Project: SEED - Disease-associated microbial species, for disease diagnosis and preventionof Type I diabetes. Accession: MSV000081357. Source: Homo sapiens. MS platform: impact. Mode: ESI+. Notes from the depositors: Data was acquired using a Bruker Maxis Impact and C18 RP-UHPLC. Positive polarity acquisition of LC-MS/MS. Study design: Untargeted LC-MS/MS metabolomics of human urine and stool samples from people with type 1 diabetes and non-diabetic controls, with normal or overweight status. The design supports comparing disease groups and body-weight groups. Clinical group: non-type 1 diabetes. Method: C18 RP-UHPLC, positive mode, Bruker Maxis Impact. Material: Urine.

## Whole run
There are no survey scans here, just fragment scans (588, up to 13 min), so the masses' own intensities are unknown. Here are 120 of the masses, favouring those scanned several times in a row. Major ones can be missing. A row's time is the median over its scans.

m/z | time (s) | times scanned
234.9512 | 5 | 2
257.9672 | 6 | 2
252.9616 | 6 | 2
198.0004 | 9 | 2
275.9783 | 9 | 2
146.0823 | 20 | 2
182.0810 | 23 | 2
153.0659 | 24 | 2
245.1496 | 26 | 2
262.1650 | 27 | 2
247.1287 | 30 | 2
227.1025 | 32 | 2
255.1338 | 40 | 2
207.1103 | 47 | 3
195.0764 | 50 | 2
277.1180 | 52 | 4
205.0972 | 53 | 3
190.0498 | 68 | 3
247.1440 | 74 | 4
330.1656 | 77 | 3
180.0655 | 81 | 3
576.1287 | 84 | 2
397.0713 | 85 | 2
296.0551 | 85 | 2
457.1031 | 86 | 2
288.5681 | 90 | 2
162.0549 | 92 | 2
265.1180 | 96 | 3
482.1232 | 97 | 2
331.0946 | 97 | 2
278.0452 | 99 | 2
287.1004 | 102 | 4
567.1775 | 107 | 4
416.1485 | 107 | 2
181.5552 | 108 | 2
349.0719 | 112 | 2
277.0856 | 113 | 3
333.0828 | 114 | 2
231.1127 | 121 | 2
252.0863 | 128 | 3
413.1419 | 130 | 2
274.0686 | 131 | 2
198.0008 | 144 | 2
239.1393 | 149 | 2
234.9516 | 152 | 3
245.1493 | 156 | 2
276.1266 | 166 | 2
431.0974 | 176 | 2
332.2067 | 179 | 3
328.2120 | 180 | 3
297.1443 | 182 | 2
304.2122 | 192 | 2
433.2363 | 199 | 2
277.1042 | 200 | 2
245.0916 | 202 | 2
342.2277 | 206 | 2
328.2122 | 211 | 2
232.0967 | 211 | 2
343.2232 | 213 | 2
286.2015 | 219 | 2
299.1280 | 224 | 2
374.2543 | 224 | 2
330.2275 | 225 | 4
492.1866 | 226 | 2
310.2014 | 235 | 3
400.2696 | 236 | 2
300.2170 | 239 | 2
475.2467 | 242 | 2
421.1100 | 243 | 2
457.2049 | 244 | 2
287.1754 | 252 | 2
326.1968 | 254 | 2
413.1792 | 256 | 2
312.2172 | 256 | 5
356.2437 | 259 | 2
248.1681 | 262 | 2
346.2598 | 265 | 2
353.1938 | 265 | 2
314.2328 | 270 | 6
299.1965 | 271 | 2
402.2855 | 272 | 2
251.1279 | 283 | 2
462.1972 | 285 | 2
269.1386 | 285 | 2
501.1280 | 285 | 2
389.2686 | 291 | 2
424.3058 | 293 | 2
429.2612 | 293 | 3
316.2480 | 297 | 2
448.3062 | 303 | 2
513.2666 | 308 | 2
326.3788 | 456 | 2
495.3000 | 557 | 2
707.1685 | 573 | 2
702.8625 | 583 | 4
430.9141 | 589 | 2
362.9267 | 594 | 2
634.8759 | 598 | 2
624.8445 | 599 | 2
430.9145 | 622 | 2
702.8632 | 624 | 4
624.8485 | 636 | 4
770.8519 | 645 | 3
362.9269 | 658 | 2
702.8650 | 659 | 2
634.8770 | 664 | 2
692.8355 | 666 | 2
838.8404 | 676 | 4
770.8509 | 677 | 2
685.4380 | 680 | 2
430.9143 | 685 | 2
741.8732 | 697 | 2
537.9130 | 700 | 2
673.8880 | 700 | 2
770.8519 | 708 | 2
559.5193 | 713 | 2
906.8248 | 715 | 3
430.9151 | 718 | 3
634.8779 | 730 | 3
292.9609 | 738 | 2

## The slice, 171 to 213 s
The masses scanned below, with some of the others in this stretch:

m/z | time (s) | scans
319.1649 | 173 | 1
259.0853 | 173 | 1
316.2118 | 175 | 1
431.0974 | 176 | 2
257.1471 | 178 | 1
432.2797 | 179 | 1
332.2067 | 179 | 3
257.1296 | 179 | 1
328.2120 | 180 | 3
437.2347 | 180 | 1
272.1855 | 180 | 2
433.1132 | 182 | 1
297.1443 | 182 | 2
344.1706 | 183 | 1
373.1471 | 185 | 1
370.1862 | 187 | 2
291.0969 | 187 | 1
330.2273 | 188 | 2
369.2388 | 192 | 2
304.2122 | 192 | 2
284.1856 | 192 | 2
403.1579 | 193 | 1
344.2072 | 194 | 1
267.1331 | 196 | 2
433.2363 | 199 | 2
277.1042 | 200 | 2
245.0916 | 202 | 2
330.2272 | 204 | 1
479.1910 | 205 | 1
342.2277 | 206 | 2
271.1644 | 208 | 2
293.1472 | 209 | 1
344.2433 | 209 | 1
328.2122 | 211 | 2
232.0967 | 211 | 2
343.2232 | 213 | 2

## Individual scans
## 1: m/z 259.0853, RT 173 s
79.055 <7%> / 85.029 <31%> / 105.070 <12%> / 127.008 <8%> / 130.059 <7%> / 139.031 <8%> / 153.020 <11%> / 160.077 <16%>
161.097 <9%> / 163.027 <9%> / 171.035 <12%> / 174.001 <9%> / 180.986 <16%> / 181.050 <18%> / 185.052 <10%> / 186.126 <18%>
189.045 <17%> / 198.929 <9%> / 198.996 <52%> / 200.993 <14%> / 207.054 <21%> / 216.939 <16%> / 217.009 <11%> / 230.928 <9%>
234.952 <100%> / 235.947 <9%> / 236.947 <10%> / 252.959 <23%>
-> Low-mass fragments fit 105.070 C8H9+, 85.029 C4H5O2+. No formula scored well. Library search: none.

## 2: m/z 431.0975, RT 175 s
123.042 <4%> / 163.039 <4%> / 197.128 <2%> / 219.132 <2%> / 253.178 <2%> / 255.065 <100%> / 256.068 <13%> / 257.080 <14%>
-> Best ion formula, uncertain: C21H19O10+. A better scan would help confirm this.
Peak assignments: m/z 255.065 C15H11O4+ (loss of C6H8O6) | m/z 163.039 C9H7O3+
Chance of each structure for C21H18O10 [M+H]+: daidzein-7-o-glucuronide, O=C(O)C1OC(Oc2ccc3c(=O)c(-c4ccc(O)cc4)coc3c2)C(O)C(O)C1O 0.11 | not listed 0.89

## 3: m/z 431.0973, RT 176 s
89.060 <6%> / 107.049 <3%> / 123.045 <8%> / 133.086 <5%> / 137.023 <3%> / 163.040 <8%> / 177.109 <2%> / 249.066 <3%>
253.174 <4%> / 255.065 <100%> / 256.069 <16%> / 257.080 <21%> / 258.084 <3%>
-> C21H19O10+; most likely C21H18O10 as [M+H]+. No structure assigned. Likely class: Isoflavonoids.
Peak assignments: m/z 257.080 C15H13O4+ (loss of C6H6O6) | m/z 255.065 C15H11O4+ (loss of C6H8O6) | m/z 163.040 C9H7O3+ | m/z 123.045 C7H7O2+ | m/z 89.060 C4H9O2+
Chance of each structure for C21H18O10 [M+H]+: daidzein-7-o-glucuronide, O=C(O)C1OC(Oc2ccc3c(=O)c(-c4ccc(O)cc4)coc3c2)C(O)C(O)C1O 0.45 | Daidzein 4'-O-glucuronide, O=C(O)C1OC(Oc2ccc(-c3coc4cc(O)ccc4c3=O)cc2)C(O)C(O)C1O 0.05 | not listed 0.50

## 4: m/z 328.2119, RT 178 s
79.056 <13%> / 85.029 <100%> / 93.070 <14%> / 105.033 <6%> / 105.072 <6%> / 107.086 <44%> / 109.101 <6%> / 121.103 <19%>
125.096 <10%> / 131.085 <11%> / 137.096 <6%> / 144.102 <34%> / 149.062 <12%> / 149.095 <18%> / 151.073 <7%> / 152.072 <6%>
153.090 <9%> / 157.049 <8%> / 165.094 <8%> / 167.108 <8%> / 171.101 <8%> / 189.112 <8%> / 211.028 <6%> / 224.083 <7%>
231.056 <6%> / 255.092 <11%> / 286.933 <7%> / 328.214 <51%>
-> Level 3: CAR 10:2;O | C17H29NO5 | [M+H]+.
Peak assignments: m/z 328.214 C17H30NO5+ precursor | m/z 189.112 C9H17O4+ (loss of C8H13NO) | m/z 171.101 C9H15O3+ (loss of C8H15NO2) | m/z 167.108 C10H15O2+ (loss of C7H15NO3) | m/z 153.090 C9H13O2+ (loss of C8H17NO3) | m/z 152.072 C8H10NO2+ (loss of C9H20O3) | m/z 149.095 C10H13O+ (loss of C7H17NO4) | m/z 144.102 C7H14NO2+ (loss of C10H16O3) | m/z 137.096 C9H13O+ (loss of C8H17NO4) | m/z 131.085 C10H11+ | m/z 125.096 C8H13O+ | m/z 109.101 C8H13+ | m/z 107.086 C8H11+ | m/z 105.033 C7H5O+ | m/z 93.070 C7H9+ | m/z 85.029 C4H5O2+

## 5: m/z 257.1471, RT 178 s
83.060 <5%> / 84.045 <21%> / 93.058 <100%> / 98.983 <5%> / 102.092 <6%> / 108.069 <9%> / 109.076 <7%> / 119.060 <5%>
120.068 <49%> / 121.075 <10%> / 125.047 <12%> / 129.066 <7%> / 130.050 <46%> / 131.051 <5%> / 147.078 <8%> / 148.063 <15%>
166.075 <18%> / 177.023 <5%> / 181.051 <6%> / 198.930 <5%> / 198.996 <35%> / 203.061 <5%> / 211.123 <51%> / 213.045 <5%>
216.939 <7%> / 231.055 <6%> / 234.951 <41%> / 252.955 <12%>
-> Low-mass fragments fit 102.092 C5H12NO+. No formula scored well. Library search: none.

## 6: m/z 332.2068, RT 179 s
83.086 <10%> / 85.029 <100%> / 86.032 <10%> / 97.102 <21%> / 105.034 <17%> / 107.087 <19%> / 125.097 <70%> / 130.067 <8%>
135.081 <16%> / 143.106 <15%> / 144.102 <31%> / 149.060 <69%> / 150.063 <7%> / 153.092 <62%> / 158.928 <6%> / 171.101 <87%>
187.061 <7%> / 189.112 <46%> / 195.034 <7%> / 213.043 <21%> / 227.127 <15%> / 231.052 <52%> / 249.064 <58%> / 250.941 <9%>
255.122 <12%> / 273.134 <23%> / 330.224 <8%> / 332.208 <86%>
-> Level 3: CAR 9:1;O2 | C16H29NO6 | [M+H]+.
Peak assignments: m/z 332.208 C16H30NO6+ precursor | m/z 273.134 C13H21O6+ (loss of C3H9N) | m/z 227.127 C12H19O4+ (loss of C4H11NO2) | m/z 189.112 C9H17O4+ (loss of C7H13NO2) | m/z 171.101 C9H15O3+ (loss of C7H15NO3) | m/z 153.092 C9H13O2+ (loss of C7H17NO4) | m/z 149.060 C9H9O2+ | m/z 144.102 C7H14NO2+ (loss of C9H16O4) | m/z 143.106 C8H15O2+ (loss of C8H15NO4) | m/z 135.081 C9H11O+ | m/z 125.097 C8H13O+ | m/z 105.034 C7H5O+ | m/z 97.102 C7H13+ | m/z 85.029 C4H5O2+ | m/z 83.086 C6H11+

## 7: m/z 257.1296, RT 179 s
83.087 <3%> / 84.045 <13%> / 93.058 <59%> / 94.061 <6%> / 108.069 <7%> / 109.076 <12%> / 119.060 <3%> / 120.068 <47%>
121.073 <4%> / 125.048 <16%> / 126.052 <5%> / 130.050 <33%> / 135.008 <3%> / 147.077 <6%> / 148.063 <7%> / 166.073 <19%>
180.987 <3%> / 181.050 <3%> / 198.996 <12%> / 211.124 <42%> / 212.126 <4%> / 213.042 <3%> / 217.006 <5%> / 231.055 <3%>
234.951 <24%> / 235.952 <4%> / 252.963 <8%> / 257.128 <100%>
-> Neutral losses: CH2O2 to 211.124. Low-mass fragments fit 109.076 C6H9N2+. No formula scored well. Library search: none.

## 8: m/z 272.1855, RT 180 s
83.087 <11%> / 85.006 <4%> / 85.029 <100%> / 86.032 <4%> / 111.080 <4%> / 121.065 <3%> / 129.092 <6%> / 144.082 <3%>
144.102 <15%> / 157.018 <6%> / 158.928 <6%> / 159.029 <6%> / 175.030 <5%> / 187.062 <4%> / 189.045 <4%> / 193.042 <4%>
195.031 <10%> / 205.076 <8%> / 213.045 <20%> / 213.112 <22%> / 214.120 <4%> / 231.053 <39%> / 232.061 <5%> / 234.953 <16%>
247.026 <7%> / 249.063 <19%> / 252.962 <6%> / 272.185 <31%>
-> acylcarnitine; CAR 7:1; C14H25NO4; [M+H]+.
Peak assignments: m/z 272.185 C14H26NO4+ precursor | m/z 213.112 C11H17O4+ (loss of C3H9N) | m/z 144.102 C7H14NO2+ (loss of C7H12O2) | m/z 85.029 C4H5O2+ (loss of C10H21NO2)

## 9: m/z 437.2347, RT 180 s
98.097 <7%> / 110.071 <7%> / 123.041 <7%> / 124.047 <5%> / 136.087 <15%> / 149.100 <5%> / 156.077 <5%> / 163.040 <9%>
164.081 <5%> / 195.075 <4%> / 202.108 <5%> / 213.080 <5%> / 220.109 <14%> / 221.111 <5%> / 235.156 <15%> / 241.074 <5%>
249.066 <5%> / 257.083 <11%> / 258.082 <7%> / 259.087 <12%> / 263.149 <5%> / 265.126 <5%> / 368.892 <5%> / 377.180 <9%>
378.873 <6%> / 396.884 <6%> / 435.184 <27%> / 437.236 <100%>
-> Best ion formula, uncertain: C18H38NaO10+. Another ion of the same compound would help confirm this.

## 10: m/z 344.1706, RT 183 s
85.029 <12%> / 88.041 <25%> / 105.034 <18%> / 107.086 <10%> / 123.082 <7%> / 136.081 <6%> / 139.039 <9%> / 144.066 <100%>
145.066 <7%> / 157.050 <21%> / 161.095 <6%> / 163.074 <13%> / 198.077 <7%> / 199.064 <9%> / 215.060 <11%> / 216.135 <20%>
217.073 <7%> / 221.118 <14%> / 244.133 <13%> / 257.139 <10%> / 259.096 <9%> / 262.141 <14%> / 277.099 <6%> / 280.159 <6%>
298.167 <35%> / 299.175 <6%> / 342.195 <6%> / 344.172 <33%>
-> C16H26NO7+; most likely C16H25NO7 as [M+H]+. No structure assigned.
Peak assignments: m/z 344.172 C16H26NO7+ precursor | m/z 257.139 C13H21O5+ (loss of C3H5NO2) | m/z 244.133 C15H18NO2+ | m/z 221.118 C13H17O3+ (loss of C3H9NO4) | m/z 198.077 C9H12NO4+ (loss of C7H14O3) | m/z 157.050 C7H9O4+ (loss of C9H17NO3) | m/z 145.066 C10H9O+ | m/z 144.066 C6H10NO3+ | m/z 139.039 C7H7O3+ | m/z 107.086 C8H11+ | m/z 105.034 C7H5O+ | m/z 85.029 C4H5O2+

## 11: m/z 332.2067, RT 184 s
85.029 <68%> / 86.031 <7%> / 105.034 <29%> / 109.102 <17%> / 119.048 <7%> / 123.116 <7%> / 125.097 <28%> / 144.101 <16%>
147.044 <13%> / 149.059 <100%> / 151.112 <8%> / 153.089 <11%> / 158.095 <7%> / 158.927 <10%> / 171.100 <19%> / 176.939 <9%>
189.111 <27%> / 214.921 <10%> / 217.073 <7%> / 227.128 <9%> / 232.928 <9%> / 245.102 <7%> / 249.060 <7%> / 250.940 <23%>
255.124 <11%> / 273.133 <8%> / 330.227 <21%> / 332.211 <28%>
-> Fragments are those of a acylcarnitine. Mass fits CAR 9:1;O2, C16H29NO6, as [M+H]+.
Peak assignments: m/z 332.211 C16H30NO6+ precursor | m/z 273.133 C13H21O6+ (loss of C3H9N) | m/z 255.124 C13H19O5+ | m/z 245.102 C11H17O6+ (loss of C5H13N) | m/z 227.128 C12H19O4+ (loss of C4H11NO2) | m/z 151.112 C10H15O+ (loss of C6H15NO5) | m/z 149.059 C9H9O2+ | m/z 147.044 C9H7O2+ | m/z 144.101 C7H14NO2+ (loss of C9H16O4) | m/z 125.097 C8H13O+ | m/z 123.116 C9H15+ | m/z 109.102 C8H13+ | m/z 105.034 C7H5O+ | m/z 85.029 C4H5O2+

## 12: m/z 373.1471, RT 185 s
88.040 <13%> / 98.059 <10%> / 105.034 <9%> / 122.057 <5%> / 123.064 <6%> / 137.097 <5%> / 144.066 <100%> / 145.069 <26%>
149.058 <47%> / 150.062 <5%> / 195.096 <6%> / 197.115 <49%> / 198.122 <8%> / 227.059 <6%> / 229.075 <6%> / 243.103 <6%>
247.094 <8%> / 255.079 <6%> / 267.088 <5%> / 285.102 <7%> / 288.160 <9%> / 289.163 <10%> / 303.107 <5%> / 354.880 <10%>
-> Best ion formula, uncertain: C15H26NaO9+. A better scan would help confirm this. Much of the strong signal is not assigned to this ion.

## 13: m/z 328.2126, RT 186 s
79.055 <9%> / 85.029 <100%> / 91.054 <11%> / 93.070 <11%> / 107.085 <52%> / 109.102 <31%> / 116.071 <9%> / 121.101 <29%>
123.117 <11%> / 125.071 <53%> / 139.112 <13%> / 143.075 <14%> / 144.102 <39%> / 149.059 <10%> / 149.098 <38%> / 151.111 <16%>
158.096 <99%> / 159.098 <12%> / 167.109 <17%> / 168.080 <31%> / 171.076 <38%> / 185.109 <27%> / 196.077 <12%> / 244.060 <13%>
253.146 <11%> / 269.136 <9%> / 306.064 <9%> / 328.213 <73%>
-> [M+H]+ of CAR 10:2;O, C17H29NO5 (rule-based lipid annotation).
Peak assignments: m/z 328.213 C17H30NO5+ precursor | m/z 158.096 C11H12N+ | m/z 151.111 C10H15O+ (loss of C7H15NO4) | m/z 149.059 C9H9O2+ | m/z 144.102 C7H14NO2+ (loss of C10H16O3) | m/z 139.112 C9H15O+ (loss of C8H15NO4) | m/z 123.117 C9H15+ | m/z 121.101 C9H13+ | m/z 116.071 C5H10NO2+ | m/z 109.102 C8H13+ | m/z 107.085 C8H11+ | m/z 93.070 C7H9+ | m/z 91.054 C7H7+ | m/z 85.029 C4H5O2+ | m/z 79.055 C6H7+

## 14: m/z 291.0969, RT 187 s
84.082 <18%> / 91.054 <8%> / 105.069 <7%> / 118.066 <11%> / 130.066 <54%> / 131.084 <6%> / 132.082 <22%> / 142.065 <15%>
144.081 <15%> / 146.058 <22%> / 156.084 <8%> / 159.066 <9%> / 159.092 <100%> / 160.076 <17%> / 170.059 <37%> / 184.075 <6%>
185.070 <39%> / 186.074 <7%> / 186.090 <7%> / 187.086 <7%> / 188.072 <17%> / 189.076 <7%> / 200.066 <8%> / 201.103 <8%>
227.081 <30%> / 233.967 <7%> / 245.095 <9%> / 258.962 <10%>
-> [M+H]+ of C14H14N2O5; best candidate, uncertain: Malonyltryptophan, O=C(O)CC(=O)NC(Cc1c[nH]c2ccccc12)C(=O)O. Likely class: Carboxylic acids and derivatives.
Peak assignments: m/z 227.081 C13H11N2O2+ (loss of CH2O2 + H2O) | m/z 201.103 C12H13N2O+ (loss of C2H2O4) | m/z 188.072 C11H10NO2+ (loss of C3H5NO3) | m/z 187.086 C11H11N2O+ (loss of C3H4O4) | m/z 185.070 C11H9N2O+ (loss of C3H6O4) | m/z 184.075 C12H10NO+ (loss of C2H5NO4) | m/z 160.076 C10H10NO+ (loss of C4H5NO4) | m/z 159.092 C10H11N2+ (loss of C4H4O5) | m/z 144.081 C10H10N+ (loss of C4H5NO5) | m/z 142.065 C10H8N+ (loss of C4H7NO5) | m/z 132.082 C9H10N+ (loss of C5H5NO5) | m/z 130.066 C9H8N+ (loss of C5H7NO5) | m/z 118.066 C8H8N+ (loss of C6H7NO5) | m/z 105.069 C8H9+ (loss of C6H6N2O5) | m/z 91.054 C7H7+ | m/z 84.082 C5H10N+
Chance of each structure for C14H14N2O5 [M+H]+: Malonyltryptophan, O=C(O)CC(=O)NC(Cc1c[nH]c2ccccc12)C(=O)O 0.65 | not listed 0.35

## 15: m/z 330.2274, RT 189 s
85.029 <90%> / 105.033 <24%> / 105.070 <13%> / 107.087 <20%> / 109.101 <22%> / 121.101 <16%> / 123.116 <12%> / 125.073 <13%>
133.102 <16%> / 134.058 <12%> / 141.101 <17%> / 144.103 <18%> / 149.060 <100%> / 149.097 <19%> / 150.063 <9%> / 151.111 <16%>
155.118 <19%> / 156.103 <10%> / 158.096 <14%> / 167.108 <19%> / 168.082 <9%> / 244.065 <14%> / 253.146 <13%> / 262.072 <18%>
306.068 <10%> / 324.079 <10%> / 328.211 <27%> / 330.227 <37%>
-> Level 3: CAR 10:1;O | C17H31NO5 | [M+H]+.
Peak assignments: m/z 330.227 C17H32NO5+ precursor | m/z 168.082 C12H10N+ | m/z 167.108 C10H15O2+ (loss of C7H17NO3) | m/z 158.096 C11H12N+ | m/z 151.111 C10H15O+ (loss of C7H17NO4) | m/z 149.097 C10H13O+ | m/z 149.060 C9H9O2+ | m/z 144.103 C7H14NO2+ (loss of C10H18O3) | m/z 121.101 C9H13+ | m/z 109.101 C8H13+ | m/z 105.070 C8H9+ | m/z 105.033 C7H5O+ | m/z 85.029 C4H5O2+

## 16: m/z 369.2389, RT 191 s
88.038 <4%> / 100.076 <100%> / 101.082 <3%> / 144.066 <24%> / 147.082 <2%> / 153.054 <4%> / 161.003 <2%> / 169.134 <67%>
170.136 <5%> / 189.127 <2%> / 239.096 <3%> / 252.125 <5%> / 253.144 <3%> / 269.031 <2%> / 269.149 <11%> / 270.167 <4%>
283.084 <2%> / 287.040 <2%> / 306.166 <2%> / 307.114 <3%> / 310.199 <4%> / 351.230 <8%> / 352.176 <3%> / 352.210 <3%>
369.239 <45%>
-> Best ion formula, uncertain: C19H33N2O5+.
Peak assignments: m/z 369.239 C19H33N2O5+ precursor | m/z 169.134 C9H17N2O+ | m/z 153.054 C8H9O3+ | m/z 144.066 C6H10NO3+ | m/z 100.076 C5H10NO+

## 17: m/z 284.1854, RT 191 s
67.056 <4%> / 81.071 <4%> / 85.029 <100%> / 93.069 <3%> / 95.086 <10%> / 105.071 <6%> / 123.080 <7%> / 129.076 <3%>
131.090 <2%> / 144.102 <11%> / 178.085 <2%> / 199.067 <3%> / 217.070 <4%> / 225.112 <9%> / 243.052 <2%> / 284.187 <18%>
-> Fragments are those of a acylcarnitine. Mass fits CAR 8:2, C15H25NO4, as [M+H]+.
Peak assignments: m/z 284.187 C15H26NO4+ precursor | m/z 225.112 C12H17O4+ (loss of C3H9N) | m/z 144.102 C7H14NO2+ (loss of C8H12O2) | m/z 123.080 C8H11O+ (loss of C7H15NO3) | m/z 105.071 C8H9+ (loss of C7H17NO4) | m/z 95.086 C7H11+ (loss of C8H15NO4) | m/z 85.029 C4H5O2+ (loss of C11H21NO2) | m/z 81.071 C6H9+

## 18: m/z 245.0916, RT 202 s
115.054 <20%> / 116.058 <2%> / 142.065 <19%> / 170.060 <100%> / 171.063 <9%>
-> C13H13N2O3+; most likely C13H12N2O3 as [M+H]+. No structure assigned.
Peak assignments: m/z 170.060 C11H8NO+ (loss of C2H5NO2) | m/z 142.065 C10H8N+ (loss of C3H5NO3) | m/z 115.054 C9H7+ (loss of C4H6N2O3)

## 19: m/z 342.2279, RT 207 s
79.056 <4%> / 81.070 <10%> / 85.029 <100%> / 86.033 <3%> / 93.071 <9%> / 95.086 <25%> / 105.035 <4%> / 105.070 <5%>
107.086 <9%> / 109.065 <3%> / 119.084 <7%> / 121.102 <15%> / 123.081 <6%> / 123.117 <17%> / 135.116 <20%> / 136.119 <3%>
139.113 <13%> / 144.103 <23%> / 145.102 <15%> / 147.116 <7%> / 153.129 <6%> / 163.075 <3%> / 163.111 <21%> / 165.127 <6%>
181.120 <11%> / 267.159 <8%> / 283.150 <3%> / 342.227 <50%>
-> Level 3: CAR 11:2;O | C18H31NO5 | [M+H]+.
Peak assignments: m/z 342.227 C18H32NO5+ precursor | m/z 267.159 C15H23O4+ (loss of C3H9NO) | m/z 165.127 C11H17O+ (loss of C7H15NO4) | m/z 163.111 C11H15O+ (loss of C7H17NO4) | m/z 147.116 C11H15+ (loss of C7H17NO5) | m/z 145.102 C11H13+ | m/z 135.116 C10H15+ | m/z 123.117 C9H15+ | m/z 123.081 C8H11O+ | m/z 121.102 C9H13+ | m/z 107.086 C8H11+ | m/z 105.070 C8H9+ | m/z 95.086 C7H11+ | m/z 85.029 C4H5O2+ | m/z 81.070 C6H9+

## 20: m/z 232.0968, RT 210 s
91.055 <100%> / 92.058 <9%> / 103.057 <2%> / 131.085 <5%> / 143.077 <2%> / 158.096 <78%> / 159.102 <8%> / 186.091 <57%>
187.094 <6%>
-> C13H14NO3+; most likely C13H13NO3 as [M+H]+. No structure assigned.
Peak assignments: m/z 186.091 C12H12NO+ (loss of CH2O2) | m/z 158.096 C11H12N+ (loss of C2H2O3) | m/z 131.085 C10H11+ (loss of C3H3NO3) | m/z 91.055 C7H7+ (loss of C6H7NO3)
Chance of each structure for C13H13NO3 [M+H]+: O=C(O)C(Cc1ccccc1)N1CC=CC1=O (in silico) 0.09 | O=C(O)C1CCC(=O)N1C=Cc1ccccc1 (in silico) 0.04 | 1-benzyl-3-oxa-8-azabicyclo[3.2.1]octane-2,4-dione, O=C1OC(=O)C2(Cc3ccccc3)CCC1N2 0.04 | not listed 0.83

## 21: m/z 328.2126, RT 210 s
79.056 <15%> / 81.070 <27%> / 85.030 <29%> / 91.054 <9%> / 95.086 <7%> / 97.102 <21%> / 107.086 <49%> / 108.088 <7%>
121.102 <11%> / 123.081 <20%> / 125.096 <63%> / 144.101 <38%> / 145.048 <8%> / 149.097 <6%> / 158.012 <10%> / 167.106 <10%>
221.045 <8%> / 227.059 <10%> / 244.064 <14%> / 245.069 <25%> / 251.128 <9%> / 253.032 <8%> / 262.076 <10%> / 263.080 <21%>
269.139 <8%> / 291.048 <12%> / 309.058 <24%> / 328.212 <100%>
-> CAR 10:2;O, C17H29NO5, [M+H]+; acylcarnitine by its class-specific fragments. Only the carbons, unsaturation and extra oxygens of the chain are known.
Peak assignments: m/z 328.212 C17H30NO5+ precursor | m/z 269.139 C14H21O5+ (loss of C3H9N) | m/z 251.128 C14H19O4+ | m/z 167.106 C10H15O2+ (loss of C7H15NO3) | m/z 149.097 C10H13O+ (loss of C7H17NO4) | m/z 144.101 C7H14NO2+ (loss of C10H16O3) | m/z 125.096 C8H13O+ | m/z 123.081 C8H11O+ | m/z 121.102 C9H13+ | m/z 107.086 C8H11+ | m/z 97.102 C7H13+ | m/z 95.086 C7H11+ | m/z 91.054 C7H7+ | m/z 81.070 C6H9+

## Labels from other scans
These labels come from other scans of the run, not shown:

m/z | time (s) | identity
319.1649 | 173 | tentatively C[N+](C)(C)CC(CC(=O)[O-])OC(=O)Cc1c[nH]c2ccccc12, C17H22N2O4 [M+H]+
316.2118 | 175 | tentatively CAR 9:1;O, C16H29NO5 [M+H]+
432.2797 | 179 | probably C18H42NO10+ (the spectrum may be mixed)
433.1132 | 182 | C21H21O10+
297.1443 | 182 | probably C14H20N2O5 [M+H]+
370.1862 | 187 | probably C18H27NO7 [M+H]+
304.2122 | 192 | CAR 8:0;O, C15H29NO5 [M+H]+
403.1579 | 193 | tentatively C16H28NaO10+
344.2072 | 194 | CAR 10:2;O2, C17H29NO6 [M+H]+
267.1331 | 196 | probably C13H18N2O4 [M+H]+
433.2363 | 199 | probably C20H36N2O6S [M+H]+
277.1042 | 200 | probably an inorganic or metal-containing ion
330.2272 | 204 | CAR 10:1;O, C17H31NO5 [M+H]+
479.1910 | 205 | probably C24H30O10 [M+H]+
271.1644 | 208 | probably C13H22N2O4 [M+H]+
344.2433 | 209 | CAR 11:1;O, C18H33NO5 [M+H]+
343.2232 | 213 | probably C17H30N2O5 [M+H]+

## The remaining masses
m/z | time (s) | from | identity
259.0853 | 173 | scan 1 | unknown
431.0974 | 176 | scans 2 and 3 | probably C21H18O10 [M+H]+
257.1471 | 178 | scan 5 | unknown
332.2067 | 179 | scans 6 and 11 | CAR 9:1;O2, C16H29NO6 [M+H]+
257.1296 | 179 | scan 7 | unknown
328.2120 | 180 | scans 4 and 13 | CAR 10:2;O, C17H29NO5 [M+H]+
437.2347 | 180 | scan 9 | tentatively C18H38NaO10+
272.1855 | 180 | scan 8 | CAR 7:1, C14H25NO4 [M+H]+
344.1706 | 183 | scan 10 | probably C16H25NO7 [M+H]+
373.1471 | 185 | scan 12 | tentatively C15H26NaO9+ (the spectrum may be mixed)
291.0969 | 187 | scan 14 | tentatively Malonyltryptophan, C14H14N2O5 [M+H]+
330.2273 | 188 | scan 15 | CAR 10:1;O, C17H31NO5 [M+H]+
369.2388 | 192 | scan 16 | tentatively C19H33N2O5+
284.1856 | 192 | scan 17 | CAR 8:2, C15H25NO4 [M+H]+
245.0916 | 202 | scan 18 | probably C13H12N2O3 [M+H]+
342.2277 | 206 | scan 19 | CAR 11:2;O, C18H31NO5 [M+H]+
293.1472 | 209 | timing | probably [M+Na]+ of the molecule that gives 271.1644 (C13H22N2O4)
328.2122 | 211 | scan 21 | CAR 10:2;O, C17H29NO5 [M+H]+
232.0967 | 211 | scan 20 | probably C13H13NO3 [M+H]+

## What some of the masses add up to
- At 208 s, 2 masses probably come from one molecule, C13H22N2O4: 271.1644 [M+H]+ and 293.1472 [M+Na]+.